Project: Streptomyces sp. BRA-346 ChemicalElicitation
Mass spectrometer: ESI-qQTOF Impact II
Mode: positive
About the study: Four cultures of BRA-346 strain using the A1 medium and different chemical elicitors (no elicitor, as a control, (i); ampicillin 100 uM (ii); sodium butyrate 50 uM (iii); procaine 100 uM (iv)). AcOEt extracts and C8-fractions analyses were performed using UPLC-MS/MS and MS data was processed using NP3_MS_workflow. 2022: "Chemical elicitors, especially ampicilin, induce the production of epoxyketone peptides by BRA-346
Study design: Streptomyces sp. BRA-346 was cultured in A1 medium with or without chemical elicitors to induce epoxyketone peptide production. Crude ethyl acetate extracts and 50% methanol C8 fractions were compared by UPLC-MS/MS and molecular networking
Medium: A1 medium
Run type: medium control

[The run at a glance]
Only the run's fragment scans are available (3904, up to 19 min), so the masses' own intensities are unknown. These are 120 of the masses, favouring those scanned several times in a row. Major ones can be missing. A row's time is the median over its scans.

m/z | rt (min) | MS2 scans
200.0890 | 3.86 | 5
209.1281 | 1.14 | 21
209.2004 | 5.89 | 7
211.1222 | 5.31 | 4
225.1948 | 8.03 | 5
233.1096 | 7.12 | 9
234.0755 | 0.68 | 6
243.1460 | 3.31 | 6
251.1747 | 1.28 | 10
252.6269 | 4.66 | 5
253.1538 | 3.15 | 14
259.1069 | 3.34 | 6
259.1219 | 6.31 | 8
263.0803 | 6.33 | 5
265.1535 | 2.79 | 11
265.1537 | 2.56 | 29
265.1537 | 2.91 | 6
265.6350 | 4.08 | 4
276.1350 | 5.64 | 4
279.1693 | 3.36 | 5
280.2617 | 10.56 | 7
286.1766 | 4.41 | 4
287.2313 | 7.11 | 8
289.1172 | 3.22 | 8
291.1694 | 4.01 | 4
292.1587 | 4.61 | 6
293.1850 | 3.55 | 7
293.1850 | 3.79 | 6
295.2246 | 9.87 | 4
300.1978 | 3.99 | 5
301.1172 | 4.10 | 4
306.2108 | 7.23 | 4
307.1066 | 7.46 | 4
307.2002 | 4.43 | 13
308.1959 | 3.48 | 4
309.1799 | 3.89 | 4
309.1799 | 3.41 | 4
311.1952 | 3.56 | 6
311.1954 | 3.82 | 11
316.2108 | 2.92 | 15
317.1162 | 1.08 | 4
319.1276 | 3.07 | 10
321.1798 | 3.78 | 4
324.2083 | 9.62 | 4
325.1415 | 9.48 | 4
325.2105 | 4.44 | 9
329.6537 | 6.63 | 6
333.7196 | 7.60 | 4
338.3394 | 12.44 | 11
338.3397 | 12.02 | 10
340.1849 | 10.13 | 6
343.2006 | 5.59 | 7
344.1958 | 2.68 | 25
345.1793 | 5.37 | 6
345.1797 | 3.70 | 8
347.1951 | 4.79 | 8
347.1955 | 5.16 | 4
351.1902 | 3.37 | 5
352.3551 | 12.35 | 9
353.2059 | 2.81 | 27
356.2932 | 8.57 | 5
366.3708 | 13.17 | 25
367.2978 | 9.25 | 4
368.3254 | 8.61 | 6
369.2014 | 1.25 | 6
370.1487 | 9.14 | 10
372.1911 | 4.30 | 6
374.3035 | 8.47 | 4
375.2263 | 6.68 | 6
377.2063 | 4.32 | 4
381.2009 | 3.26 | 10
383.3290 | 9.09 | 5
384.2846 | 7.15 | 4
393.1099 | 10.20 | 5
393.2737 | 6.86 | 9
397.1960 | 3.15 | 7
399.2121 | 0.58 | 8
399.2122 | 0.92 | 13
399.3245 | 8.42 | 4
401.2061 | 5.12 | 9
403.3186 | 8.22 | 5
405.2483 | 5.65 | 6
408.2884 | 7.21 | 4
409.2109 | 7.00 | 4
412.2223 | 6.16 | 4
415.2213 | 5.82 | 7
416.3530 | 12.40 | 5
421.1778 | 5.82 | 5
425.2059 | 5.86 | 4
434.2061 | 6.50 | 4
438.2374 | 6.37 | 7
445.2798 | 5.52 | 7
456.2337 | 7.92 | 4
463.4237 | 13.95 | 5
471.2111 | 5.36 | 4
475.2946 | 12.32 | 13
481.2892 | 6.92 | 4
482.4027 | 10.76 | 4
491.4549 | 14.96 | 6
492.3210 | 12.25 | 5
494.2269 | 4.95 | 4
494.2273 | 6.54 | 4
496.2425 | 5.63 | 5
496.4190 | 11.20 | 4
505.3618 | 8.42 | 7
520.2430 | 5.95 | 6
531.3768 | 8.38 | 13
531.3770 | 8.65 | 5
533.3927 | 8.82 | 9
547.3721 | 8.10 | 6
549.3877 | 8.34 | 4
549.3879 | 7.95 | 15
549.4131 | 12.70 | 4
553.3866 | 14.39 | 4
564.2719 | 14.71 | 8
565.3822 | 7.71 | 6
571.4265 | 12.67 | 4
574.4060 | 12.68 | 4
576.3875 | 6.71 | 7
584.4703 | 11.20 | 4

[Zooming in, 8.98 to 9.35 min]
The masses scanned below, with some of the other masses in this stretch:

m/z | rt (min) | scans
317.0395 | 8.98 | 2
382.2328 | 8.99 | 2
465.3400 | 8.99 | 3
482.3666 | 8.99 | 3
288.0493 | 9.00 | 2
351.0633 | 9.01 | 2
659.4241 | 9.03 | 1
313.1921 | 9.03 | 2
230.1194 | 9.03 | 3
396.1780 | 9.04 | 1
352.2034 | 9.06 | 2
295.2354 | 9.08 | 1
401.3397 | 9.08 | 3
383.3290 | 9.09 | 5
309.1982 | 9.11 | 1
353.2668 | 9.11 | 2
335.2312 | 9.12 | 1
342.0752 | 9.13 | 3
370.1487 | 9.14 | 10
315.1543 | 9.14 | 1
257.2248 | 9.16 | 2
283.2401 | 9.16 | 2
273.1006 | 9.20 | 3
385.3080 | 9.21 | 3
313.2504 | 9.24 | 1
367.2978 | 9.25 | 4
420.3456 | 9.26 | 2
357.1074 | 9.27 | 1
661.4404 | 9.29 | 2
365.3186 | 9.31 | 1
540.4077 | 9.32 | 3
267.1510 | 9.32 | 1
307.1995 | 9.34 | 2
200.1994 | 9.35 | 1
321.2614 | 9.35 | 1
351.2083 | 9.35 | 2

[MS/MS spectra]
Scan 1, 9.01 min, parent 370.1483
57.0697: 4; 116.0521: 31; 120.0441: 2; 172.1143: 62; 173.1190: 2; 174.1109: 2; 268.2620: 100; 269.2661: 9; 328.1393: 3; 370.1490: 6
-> Ion formula probably C18H28NO3S2+. This scan alone may not settle the call. Much of the strong signal is not assigned to this ion.

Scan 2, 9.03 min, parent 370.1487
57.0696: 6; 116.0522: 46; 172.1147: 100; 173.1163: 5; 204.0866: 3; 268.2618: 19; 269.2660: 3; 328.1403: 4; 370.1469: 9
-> Ion C18H28NO3S2+, likely [M+H]+ of C18H27NO3S2; structure open. Confidence 0.80.
Fragment ions: 370.1469: precursor | 328.1403: C16H26NO2S2+ loss of C2H2O | 172.1147: C9H18NS+ | 116.0522: C5H10NS+ | 57.0696: C4H9+

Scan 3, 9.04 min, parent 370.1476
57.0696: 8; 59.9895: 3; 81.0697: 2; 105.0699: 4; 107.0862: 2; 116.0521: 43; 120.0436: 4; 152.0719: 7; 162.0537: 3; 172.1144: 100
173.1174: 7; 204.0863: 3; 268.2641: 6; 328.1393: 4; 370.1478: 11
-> Ion C18H28NO3S2+, likely [M+H]+ of C18H27NO3S2; structure open. Confidence 0.79.
Fragment ions: 370.1478: precursor | 328.1393: C16H26NO2S2+ loss of C2H2O | 172.1144: C9H18NS+ | 152.0719: C5H14NO2S+ | 116.0521: C5H10NS+ | 57.0696: C4H9+

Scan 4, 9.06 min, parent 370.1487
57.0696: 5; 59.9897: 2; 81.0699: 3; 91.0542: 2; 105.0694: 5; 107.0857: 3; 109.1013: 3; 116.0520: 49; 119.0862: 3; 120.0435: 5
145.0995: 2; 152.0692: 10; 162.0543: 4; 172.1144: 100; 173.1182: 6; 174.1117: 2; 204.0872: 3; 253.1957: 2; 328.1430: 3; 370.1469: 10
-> Ion C18H28NO3S2+, likely [M+H]+ of C18H27NO3S2; structure open. Confidence 0.78.
Fragment ions: 370.1469: precursor | 172.1144: C9H18NS+ | 152.0692: C8H10NO2+ | 116.0520: C5H10NS+ | 105.0694: C8H9+ | 57.0696: C4H9+

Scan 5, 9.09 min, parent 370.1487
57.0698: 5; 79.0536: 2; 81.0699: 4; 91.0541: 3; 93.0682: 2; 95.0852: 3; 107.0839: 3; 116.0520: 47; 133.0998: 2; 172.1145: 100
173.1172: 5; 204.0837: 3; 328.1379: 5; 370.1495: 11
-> Ion C18H28NO3S2+, likely [M+H]+ of C18H27NO3S2; structure open. Confidence 0.79.
Fragment ions: 370.1495: precursor | 328.1379: C16H26NO2S2+ loss of C2H2O | 172.1145: C9H18NS+ | 116.0520: C5H10NS+ | 57.0698: C4H9+

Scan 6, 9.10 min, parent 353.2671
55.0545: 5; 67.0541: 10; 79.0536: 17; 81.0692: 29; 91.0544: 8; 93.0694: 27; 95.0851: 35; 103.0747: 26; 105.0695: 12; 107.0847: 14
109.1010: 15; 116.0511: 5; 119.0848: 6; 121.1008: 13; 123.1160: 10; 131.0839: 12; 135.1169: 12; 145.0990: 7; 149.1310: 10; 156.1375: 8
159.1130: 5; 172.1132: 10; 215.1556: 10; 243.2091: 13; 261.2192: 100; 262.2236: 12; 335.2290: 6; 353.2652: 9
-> Probably MG 18:3, C21H36O4, as [M+H]+. Confidence 0.90.
Fragment ions: 353.2652: precursor | 261.2192: C18H29O+ loss of C3H8O3 | 243.2091: C18H27+ | 149.1310: C11H17+ | 135.1169: C10H15+ | 131.0839: C10H11+ | 123.1160: C9H15+ | 121.1008: C9H13+ | 119.0848: C9H11+ | 109.1010: C8H13+ | 107.0847: C8H11+ | 105.0695: C8H9+ | 103.0747: C5H11O2+ | 95.0851: C7H11+ | 93.0694: C7H9+ | 91.0544: C7H7+ | 81.0692: C6H9+ | 79.0536: C6H7+ | 67.0541: C5H7+ | 55.0545: C4H7+

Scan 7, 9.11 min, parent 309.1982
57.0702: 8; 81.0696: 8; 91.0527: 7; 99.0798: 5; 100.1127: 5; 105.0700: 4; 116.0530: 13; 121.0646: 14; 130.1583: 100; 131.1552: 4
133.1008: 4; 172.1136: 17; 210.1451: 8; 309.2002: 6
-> Ion C17H29N2OS+, likely [M+H]+ of C17H28N2OS; structure open. Confidence 0.95.
Fragment ions: 309.2002: precursor | 172.1136: C9H18NS+ | 133.1008: C10H13+ | 130.1583: C8H20N+ | 121.0646: C8H9O+ | 116.0530: C5H10NS+ | 105.0700: C8H9+ | 100.1127: C6H14N+ | 99.0798: C6H11O+ | 91.0527: C7H7+ | 81.0696: C6H9+ | 57.0702: C4H9+

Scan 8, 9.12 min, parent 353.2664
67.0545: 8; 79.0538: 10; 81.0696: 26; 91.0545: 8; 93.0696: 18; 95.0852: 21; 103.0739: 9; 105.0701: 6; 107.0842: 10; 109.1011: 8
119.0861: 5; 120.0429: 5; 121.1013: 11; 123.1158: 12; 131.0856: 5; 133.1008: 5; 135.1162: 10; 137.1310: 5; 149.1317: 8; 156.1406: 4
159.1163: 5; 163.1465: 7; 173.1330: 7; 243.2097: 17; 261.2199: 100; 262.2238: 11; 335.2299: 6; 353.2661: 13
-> Lipid MG 18:3 (C21H36O4, [M+H]+); chains and positions are not fixed. Confidence 0.91.
Fragment ions: 353.2661: precursor | 261.2199: C18H29O+ loss of C3H8O3 | 243.2097: C18H27+ | 163.1465: C12H19+ | 159.1163: C12H15+ | 149.1317: C11H17+ | 137.1310: C10H17+ | 135.1162: C10H15+ | 133.1008: C10H13+ | 131.0856: C10H11+ | 123.1158: C9H15+ | 121.1013: C9H13+ | 119.0861: C9H11+ | 109.1011: C8H13+ | 107.0842: C8H11+ | 105.0701: C8H9+ | 103.0739: C5H11O2+ | 95.0852: C7H11+ | 93.0696: C7H9+ | 91.0545: C7H7+ | 81.0696: C6H9+ | 79.0538: C6H7+ | 67.0545: C5H7+

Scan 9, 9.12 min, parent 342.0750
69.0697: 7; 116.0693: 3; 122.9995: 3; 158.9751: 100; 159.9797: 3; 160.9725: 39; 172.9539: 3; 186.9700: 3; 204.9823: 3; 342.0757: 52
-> C15H17Cl2N3O2, seen as [M+H]+. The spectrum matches Propiconazole, O1CC(CCC)OC1(Cn1cncn1)c1ccc(Cl)cc1Cl (MSI level 2).
Fragment ions: 342.0757: precursor | 186.9700: C8H5Cl2O+ | 172.9539: C7H3Cl2O+ | 158.9751: C7H5Cl2+ | 122.9995: C7H4Cl+

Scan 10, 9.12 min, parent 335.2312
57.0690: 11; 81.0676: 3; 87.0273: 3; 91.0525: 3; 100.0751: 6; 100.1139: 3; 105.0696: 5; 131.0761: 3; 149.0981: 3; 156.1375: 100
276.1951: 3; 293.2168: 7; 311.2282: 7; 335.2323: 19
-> Ion C19H31N2O3+, likely [M+H]+ of C19H30N2O3; structure open. Confidence 0.71.
Fragment ions: 335.2323: precursor | 156.1375: C9H18NO+ | 105.0696: C8H9+ | 100.0751: C5H10NO+ | 57.0690: C4H9+

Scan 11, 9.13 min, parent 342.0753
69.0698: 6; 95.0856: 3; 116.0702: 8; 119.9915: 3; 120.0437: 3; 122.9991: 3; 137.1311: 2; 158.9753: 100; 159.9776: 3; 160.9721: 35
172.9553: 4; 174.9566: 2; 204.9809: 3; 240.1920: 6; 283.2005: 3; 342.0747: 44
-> Level 2: Propiconazole | C15H17Cl2N3O2 | [M+H]+ | CCCC1COC(Cn2cncn2)(c2ccc(Cl)cc2Cl)O1. (Benzenoids > Benzene and substituted derivatives).
Fragment ions: 342.0747: precursor | 204.9809: C8H7Cl2O2+ | 172.9553: C7H3Cl2O+ | 158.9753: C7H5Cl2+ | 122.9991: C7H4Cl+

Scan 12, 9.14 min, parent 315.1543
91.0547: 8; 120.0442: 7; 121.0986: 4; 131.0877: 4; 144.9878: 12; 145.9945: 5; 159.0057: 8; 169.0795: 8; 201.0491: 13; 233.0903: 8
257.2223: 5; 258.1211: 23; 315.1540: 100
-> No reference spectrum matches. Tentative formulas, best first: C14H23N2O6+ 0.09. Low-mass fragments fit 91.0547 C7H7+.

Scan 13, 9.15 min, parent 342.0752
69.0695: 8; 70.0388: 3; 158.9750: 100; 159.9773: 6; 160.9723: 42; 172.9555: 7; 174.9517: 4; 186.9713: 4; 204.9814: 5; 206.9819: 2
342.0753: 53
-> [M+H]+ of Propiconazole (C15H17Cl2N3O2); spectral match. CCCC1COC(Cn2cncn2)(c2ccc(Cl)cc2Cl)O1.
Fragment ions: 342.0753: precursor | 204.9814: C8H7Cl2O2+ | 186.9713: C8H5Cl2O+ | 172.9555: C7H3Cl2O+ | 158.9750: C7H5Cl2+ | 69.0695: C5H9+

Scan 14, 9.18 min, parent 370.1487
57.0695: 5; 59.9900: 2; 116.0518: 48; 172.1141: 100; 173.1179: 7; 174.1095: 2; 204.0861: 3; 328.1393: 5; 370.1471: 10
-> Ion C18H28NO3S2+, likely [M+H]+ of C18H27NO3S2; structure open. Confidence 0.81.
Fragment ions: 370.1471: precursor | 328.1393: C16H26NO2S2+ loss of C2H2O | 172.1141: C9H18NS+ | 116.0518: C5H10NS+ | 57.0695: C4H9+

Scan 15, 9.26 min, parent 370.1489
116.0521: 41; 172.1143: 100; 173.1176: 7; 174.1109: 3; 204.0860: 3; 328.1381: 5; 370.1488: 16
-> Ion C18H28NO3S2+, likely [M+H]+ of C18H27NO3S2; structure open. Confidence 0.81.
Fragment ions: 370.1488: precursor | 328.1381: C16H26NO2S2+ loss of C2H2O | 172.1143: C9H18NS+ | 116.0521: C5H10NS+

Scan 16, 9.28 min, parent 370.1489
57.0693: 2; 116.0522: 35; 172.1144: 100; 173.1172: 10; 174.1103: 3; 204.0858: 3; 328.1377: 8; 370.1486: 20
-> Ion C18H28NO3S2+, likely [M+H]+ of C18H27NO3S2; structure open. Confidence 0.81.
Fragment ions: 370.1486: precursor | 328.1377: C16H26NO2S2+ loss of C2H2O | 172.1144: C9H18NS+ | 116.0522: C5H10NS+

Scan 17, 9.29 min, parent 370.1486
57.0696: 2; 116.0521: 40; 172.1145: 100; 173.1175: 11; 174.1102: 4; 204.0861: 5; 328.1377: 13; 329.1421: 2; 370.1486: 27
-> Ion C18H28NO3S2+, likely [M+H]+ of C18H27NO3S2; structure open. Confidence 0.81.
Fragment ions: 370.1486: precursor | 328.1377: C16H26NO2S2+ loss of C2H2O | 204.0861: C9H18NS2+ | 172.1145: C9H18NS+ | 116.0521: C5H10NS+

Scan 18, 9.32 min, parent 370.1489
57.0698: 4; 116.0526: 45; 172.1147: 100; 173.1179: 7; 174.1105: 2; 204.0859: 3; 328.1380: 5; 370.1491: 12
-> Ion C18H28NO3S2+, likely [M+H]+ of C18H27NO3S2; structure open. Confidence 0.81.
Fragment ions: 370.1491: precursor | 328.1380: C16H26NO2S2+ loss of C2H2O | 172.1147: C9H18NS+ | 116.0526: C5H10NS+ | 57.0698: C4H9+

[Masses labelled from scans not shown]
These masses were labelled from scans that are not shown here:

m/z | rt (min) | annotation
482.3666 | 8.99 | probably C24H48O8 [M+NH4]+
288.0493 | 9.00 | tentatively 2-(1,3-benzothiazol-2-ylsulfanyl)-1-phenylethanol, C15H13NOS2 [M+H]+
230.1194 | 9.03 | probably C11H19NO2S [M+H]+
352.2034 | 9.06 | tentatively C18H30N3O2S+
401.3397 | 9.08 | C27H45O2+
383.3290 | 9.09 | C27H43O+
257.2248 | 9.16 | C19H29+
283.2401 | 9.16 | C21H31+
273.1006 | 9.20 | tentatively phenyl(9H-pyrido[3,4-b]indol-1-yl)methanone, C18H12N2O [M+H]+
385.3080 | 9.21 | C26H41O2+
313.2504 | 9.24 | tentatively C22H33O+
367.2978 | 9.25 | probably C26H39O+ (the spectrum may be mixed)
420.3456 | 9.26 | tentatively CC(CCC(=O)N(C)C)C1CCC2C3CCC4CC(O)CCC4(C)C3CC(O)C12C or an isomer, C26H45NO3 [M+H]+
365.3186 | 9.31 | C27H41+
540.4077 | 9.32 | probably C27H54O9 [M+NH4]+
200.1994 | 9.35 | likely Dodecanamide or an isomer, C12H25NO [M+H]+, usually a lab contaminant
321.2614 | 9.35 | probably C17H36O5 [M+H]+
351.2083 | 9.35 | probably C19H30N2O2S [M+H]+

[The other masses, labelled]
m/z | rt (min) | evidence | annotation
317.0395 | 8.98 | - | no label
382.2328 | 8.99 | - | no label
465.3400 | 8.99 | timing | probably [M+H]+ of the molecule that gives 482.3666 (C24H48O8)
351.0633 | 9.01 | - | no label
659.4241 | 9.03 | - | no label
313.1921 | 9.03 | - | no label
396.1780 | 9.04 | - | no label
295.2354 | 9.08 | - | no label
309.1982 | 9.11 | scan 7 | probably C17H28N2OS [M+H]+
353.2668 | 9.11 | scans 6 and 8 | likely MG 18:3, C21H36O4 [M+H]+
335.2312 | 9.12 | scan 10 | probably C19H30N2O3 [M+H]+
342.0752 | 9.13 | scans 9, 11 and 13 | putatively Propiconazole, C15H17Cl2N3O2 [M+H]+
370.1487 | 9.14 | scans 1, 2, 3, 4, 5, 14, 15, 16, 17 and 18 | probably C18H27NO3S2 [M+H]+
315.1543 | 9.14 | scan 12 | no label
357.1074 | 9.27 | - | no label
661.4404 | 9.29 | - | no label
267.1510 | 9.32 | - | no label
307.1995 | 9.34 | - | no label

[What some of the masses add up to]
- At 8.99 min, 2 masses probably come from one molecule, C24H48O8: 482.3666 [M+NH4]+ and 465.3400 [M+H]+.